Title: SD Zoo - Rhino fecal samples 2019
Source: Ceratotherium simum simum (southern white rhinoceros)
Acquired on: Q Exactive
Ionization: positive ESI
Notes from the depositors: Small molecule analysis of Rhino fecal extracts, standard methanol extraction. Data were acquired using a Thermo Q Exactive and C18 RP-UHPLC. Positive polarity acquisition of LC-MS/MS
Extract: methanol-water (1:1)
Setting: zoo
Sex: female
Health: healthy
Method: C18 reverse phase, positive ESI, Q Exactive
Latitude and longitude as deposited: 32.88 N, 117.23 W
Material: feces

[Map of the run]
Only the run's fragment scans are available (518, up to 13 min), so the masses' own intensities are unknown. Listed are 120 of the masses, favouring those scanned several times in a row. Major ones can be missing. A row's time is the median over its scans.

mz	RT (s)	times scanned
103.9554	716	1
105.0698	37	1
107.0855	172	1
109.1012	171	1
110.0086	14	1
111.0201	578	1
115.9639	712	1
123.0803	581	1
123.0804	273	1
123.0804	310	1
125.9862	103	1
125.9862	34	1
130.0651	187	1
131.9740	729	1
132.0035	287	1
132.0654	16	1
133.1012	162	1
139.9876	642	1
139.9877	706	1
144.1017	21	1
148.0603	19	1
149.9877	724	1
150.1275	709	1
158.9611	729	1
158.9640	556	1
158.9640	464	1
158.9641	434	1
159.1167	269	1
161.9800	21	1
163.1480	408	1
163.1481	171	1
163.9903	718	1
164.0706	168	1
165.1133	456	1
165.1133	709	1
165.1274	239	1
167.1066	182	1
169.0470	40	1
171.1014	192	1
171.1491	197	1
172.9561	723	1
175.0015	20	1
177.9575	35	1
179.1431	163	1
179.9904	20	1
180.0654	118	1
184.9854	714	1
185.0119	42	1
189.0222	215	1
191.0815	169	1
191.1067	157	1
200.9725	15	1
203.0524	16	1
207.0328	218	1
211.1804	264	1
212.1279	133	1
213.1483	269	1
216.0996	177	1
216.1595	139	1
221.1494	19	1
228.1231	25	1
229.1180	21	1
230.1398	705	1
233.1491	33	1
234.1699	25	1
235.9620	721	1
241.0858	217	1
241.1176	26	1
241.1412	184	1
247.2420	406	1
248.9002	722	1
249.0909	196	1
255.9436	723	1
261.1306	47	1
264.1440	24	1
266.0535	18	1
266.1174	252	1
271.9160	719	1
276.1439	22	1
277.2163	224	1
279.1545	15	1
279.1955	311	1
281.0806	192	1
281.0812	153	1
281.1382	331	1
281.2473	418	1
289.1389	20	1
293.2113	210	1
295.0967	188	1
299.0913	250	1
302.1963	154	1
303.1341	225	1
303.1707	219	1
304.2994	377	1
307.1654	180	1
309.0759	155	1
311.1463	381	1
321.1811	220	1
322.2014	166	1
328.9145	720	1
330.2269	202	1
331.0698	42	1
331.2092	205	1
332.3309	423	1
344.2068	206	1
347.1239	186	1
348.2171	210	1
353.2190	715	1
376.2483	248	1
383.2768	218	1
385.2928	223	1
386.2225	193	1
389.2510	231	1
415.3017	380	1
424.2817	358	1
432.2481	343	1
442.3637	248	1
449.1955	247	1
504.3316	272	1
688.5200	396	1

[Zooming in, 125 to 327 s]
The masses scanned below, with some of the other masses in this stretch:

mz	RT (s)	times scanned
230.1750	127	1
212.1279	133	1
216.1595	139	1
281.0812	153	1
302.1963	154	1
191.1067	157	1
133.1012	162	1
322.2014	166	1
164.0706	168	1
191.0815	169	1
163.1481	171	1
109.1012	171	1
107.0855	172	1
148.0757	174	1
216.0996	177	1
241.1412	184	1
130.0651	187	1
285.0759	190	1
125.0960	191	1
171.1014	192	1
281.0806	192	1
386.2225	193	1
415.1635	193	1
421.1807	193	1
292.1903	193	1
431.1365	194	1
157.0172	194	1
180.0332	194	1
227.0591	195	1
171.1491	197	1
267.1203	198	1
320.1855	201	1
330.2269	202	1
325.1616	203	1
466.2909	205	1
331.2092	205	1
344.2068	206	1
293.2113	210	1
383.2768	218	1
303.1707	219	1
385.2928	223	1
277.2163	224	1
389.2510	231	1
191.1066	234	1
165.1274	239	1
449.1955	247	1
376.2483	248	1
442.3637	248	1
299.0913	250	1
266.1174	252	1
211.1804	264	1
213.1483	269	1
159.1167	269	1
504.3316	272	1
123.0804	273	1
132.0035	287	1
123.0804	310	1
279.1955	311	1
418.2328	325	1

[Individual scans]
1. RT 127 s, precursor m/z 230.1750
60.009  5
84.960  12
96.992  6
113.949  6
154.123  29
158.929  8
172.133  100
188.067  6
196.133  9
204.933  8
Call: C12H24NO3+; most likely C12H23NO3 as [M+H]+. No structure assigned. Estimated probability 0.95.
Annotated peaks: 154.123 = C9H16NO+ (C3H8O2 lost); 172.133 = C9H18NO2+ (C3H6O lost); 196.133 = C11H18NO2+

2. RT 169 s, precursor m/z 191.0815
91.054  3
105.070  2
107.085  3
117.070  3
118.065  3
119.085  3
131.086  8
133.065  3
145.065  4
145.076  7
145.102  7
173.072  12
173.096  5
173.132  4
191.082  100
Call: C10H11N2O2+; most likely C10H10N2O2 as [M+H]+. No structure assigned. Estimated probability 0.72.
Annotated peaks: 91.054 = C7H7+ (C3H4N2O2 lost); 105.070 = C8H9+ (C2H2N2O2 lost); 107.085 = C8H11+ (C2N2O2 lost); 117.070 = C9H9+ (CH2N2O2 lost); 118.065 = C8H8N+ (C2H3NO2 lost); 119.085 = C9H11+ (CN2O2 lost); 133.065 = C9H9O+ (CH2N2O lost); 145.076 = C9H9N2+ (CH2O2 lost); 173.072 = C10H9N2O+ (H2O lost); 191.082 = C10H11N2O2+ (precursor)

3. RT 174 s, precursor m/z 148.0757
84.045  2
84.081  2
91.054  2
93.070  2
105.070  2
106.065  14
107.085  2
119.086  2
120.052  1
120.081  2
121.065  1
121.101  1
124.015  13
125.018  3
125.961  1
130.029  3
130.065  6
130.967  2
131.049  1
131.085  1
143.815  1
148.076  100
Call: The ion is C9H10NO+. Estimated probability 0.98.
Annotated peaks: 84.045 = C4H6NO+ (C5H4 lost); 91.054 = C7H7+ (C2H3NO lost); 93.070 = C7H9+ (C2HNO lost); 105.070 = C8H9+ (HNCO lost); 106.065 = C7H8N+ (C2H2O lost); 120.081 = C8H10N+ (CO lost); 121.065 = C8H9O+ (HCN lost); 130.065 = C9H8N+ (H2O lost); 131.049 = C9H7O+ (NH3 lost); 148.076 = C9H10NO+ (precursor)
Ranked candidates for C9H9NO [M+H]+: O=C1CCc2ccccc2N1: 0.13; 2,3-dihydro-1H-quinolin-4-one, O=C1CCNc2ccccc21: 0.04; Indole-3-carbinol, OCc1c[nH]c2ccccc12: 0.04; something else: 0.79

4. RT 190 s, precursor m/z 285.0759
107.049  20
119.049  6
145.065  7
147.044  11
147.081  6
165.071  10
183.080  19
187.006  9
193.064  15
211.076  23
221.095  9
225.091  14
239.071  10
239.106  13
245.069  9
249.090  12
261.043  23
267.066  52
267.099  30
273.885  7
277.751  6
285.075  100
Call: The ion is C16H13O5+.

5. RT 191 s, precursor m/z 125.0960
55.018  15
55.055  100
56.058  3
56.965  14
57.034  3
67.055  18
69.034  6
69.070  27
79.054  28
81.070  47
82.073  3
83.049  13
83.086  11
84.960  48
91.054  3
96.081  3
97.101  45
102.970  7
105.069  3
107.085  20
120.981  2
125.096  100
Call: C8H13O+; most likely C8H12O as [M+H]+. No structure assigned. Estimated probability 0.79.
Annotated peaks: 55.018 = C3H3O+ (C5H10 lost); 55.055 = C4H7+ (C4H6O lost); 67.055 = C5H7+ (C3H6O lost); 69.034 = C4H5O+ (C4H8 lost); 69.070 = C5H9+ (C3H4O lost); 79.054 = C6H7+ (C2H6O lost); 81.070 = C6H9+ (C2H4O lost); 83.049 = C5H7O+ (C3H6 lost); 83.086 = C6H11+ (C2H2O lost); 97.101 = C7H13+ (CO lost); 107.085 = C8H11+ (H2O lost); 125.096 = C8H13O+ (precursor)

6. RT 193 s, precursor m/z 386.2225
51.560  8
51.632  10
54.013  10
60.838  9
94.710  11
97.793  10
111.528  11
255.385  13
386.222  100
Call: Ion formula probably C25H28N3O+. A better scan would help confirm this.

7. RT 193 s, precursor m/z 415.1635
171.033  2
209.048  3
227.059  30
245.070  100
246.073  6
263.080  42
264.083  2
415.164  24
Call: No confident formula. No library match.

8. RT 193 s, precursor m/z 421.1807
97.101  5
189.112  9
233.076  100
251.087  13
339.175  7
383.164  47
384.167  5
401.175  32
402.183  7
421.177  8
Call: Neutral losses: HF to 401.175. Fragments with one fitting formula: 97.101 C7H13+. No confident formula. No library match.

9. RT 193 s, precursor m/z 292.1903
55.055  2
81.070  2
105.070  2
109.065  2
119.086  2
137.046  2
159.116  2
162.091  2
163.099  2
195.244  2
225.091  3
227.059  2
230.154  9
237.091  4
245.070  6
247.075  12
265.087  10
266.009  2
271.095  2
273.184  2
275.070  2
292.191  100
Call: Fragments with one fitting formula: 162.091 C10H12NO+, 119.086 C9H11+, 109.065 C7H9O+, 105.070 C8H9+, 81.070 C6H9+, 55.055 C4H7+. No confident formula. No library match.

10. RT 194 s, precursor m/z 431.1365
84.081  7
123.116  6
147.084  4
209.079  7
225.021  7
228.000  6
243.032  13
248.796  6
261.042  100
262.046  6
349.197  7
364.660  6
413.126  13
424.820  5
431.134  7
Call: Neutral losses: H2O to 413.126. Fragments with one fitting formula: 84.081 C5H10N+. No confident formula. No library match.

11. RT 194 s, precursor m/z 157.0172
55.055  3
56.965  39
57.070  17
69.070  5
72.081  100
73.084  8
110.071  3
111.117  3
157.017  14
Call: Reads as inorganic or metal-containing ion. A better scan would help confirm this. Estimated probability 0.78.

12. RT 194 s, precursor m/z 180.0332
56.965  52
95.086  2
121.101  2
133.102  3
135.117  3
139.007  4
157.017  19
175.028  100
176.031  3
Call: Probably not a sample metabolite as such: calcium adduct ion, CaC7H10NO2+. Estimated probability 0.60.

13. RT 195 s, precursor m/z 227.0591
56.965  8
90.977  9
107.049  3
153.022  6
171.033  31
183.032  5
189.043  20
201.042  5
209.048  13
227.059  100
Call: Reads as metal adduct ion. Estimated probability 0.97.

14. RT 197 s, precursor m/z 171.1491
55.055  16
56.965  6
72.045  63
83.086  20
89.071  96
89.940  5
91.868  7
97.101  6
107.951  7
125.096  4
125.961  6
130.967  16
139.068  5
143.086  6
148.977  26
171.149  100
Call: C9H19N2O+; most likely C9H18N2O as [M+H]+. No structure assigned. Estimated probability 0.87.
Annotated peaks: 55.055 = C4H7+ (C5H12N2O lost); 72.045 = C3H6NO+ (C6H13N lost); 83.086 = C6H11+ (C3H8N2O lost); 89.071 = C3H9N2O+ (C6H10 lost); 97.101 = C7H13+ (C2H6N2O lost); 125.096 = C8H13O+ (CH6N2 lost); 171.149 = C9H19N2O+ (precursor)
Ranked candidates for C9H18N2O [M+H]+: 3-Cyclohexyl-1,1-dimethylurea, CN(C)C(=O)NC1CCCCC1: 0.49; something else: 0.51

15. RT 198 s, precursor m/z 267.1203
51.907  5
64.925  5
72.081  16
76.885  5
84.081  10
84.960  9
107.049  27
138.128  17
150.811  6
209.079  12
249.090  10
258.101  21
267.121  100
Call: Fragments with one fitting formula: 84.081 C5H10N+, 72.081 C4H10N+. Commonly read as 84.081 (lysine or pipecolate immonium), though other structures fit. No confident formula. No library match.

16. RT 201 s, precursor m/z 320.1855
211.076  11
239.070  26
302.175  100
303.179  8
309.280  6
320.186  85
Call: C18H26NO4+; most likely C18H25NO4 as [M+H]+. No structure assigned. Estimated probability 0.74.
Annotated peaks: 302.175 = C18H24NO3+ (H2O lost); 320.186 = C18H26NO4+ (precursor)

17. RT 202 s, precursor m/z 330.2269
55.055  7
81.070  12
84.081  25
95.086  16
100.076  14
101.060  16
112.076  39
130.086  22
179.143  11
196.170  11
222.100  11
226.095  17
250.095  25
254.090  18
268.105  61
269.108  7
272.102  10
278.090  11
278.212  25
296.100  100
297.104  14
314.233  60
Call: Ion formula probably C17H32NO5+. This ion alone may not settle the call. Much of the strong signal is not assigned to this ion.

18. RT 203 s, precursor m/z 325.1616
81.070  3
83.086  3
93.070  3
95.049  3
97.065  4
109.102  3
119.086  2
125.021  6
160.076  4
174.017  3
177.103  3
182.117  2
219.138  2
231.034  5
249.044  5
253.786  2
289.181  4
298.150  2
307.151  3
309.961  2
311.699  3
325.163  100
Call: Ion formula probably C15H26NaO6+. A better scan would help confirm this.

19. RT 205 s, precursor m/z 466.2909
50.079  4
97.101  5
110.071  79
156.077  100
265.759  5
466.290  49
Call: C24H40N3O6+; most likely C24H39N3O6 as [M+H]+. No structure assigned. Estimated probability 0.74. Class: Carboxylic acids and derivatives. A better scan would help confirm this.
Annotated peaks: 97.101 = C7H13+; 110.071 = C5H8N3+; 156.077 = C6H10N3O2+; 466.290 = C24H40N3O6+ (precursor)

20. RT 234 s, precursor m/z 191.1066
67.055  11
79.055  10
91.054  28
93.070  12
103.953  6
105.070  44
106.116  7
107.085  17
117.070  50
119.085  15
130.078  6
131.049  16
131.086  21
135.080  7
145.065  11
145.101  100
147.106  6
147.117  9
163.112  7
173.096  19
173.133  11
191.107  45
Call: [M+H]+ of C12H14O2; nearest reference CCC=Cc1oc(O)c2c1CCC=C2, or a close isomer. Ambiguous: Butylphthalide (CCCCC1OC(=O)c2ccccc21) fits too.
Annotated peaks: 67.055 = C5H7+ (C7H8O2 lost); 79.055 = C6H7+ (C6H8O2 lost); 91.054 = C7H7+ (C5H8O2 lost); 93.070 = C7H9+ (C5H6O2 lost); 105.070 = C8H9+ (C4H6O2 lost); 107.085 = C8H11+ (C4H4O2 lost); 117.070 = C9H9+ (C3H6O2 lost); 119.085 = C9H11+ (C3H4O2 lost); 131.049 = C9H7O+ (C3H8O lost); 131.086 = C10H11+ (C2H4O2 lost); 145.065 = C10H9O+ (C2H6O lost); 145.101 = C11H13+ (CH2O2 lost); 163.112 = C11H15O+ (CO lost); 173.096 = C12H13O+ (H2O lost); 191.107 = C12H15O2+ (precursor)

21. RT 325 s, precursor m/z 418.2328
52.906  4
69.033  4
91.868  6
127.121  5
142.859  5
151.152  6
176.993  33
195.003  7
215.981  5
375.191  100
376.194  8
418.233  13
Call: The ion is C18H38NNaO6P+. Estimated probability 0.95.
Annotated peaks: 69.033 = C4H5O+; 176.993 = C3H7NaO5P+; 195.003 = C3H9NaO6P+; 375.191 = C16H33NaO6P+ (C2H5N lost); 418.233 = C18H38NNaO6P+ (precursor)

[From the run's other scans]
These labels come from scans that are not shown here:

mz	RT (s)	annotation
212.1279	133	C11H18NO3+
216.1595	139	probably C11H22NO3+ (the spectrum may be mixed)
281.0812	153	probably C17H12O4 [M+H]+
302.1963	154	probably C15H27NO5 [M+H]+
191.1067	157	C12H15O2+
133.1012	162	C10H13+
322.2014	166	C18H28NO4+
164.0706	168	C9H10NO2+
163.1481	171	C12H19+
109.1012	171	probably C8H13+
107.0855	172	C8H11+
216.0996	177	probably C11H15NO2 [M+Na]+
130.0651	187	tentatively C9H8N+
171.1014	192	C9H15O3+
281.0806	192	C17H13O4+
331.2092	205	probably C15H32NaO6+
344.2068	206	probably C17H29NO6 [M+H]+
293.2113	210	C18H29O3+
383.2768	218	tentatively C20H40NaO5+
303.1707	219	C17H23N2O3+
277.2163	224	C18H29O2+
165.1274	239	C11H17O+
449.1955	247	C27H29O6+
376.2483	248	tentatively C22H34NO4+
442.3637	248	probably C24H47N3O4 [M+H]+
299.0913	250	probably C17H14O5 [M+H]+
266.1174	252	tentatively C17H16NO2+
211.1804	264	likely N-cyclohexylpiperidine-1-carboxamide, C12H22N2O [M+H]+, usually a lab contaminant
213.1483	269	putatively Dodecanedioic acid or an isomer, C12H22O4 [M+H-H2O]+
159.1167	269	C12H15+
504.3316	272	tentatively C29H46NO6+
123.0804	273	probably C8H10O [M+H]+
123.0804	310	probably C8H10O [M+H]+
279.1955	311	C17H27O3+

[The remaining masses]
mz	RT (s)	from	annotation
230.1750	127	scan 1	probably C12H23NO3 [M+H]+
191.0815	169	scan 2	probably C10H10N2O2 [M+H]+
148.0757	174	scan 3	C9H10NO+
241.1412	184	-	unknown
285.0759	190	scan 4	probably C16H13O5+
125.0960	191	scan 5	probably C8H12O [M+H]+
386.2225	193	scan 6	tentatively C25H28N3O+
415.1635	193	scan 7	unknown
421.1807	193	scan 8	unknown
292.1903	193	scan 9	unknown
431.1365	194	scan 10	unknown
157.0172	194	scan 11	probably an inorganic or metal-containing ion
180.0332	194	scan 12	probably a calcium adduct ion
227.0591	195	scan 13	probably a metal adduct ion
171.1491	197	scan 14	probably C9H18N2O [M+H]+
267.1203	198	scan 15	unknown
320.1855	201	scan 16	probably C18H25NO4 [M+H]+
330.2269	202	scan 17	tentatively C17H32NO5+ (the spectrum may be mixed)
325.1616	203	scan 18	tentatively C15H26NaO6+
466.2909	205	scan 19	probably C24H39N3O6 [M+H]+
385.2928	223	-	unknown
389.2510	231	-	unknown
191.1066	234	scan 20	tentatively CCC=Cc1oc(O)c2c1CCC=C2 or an isomer, C12H14O2 [M+H]+
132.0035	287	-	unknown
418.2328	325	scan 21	C18H38NNaO6P+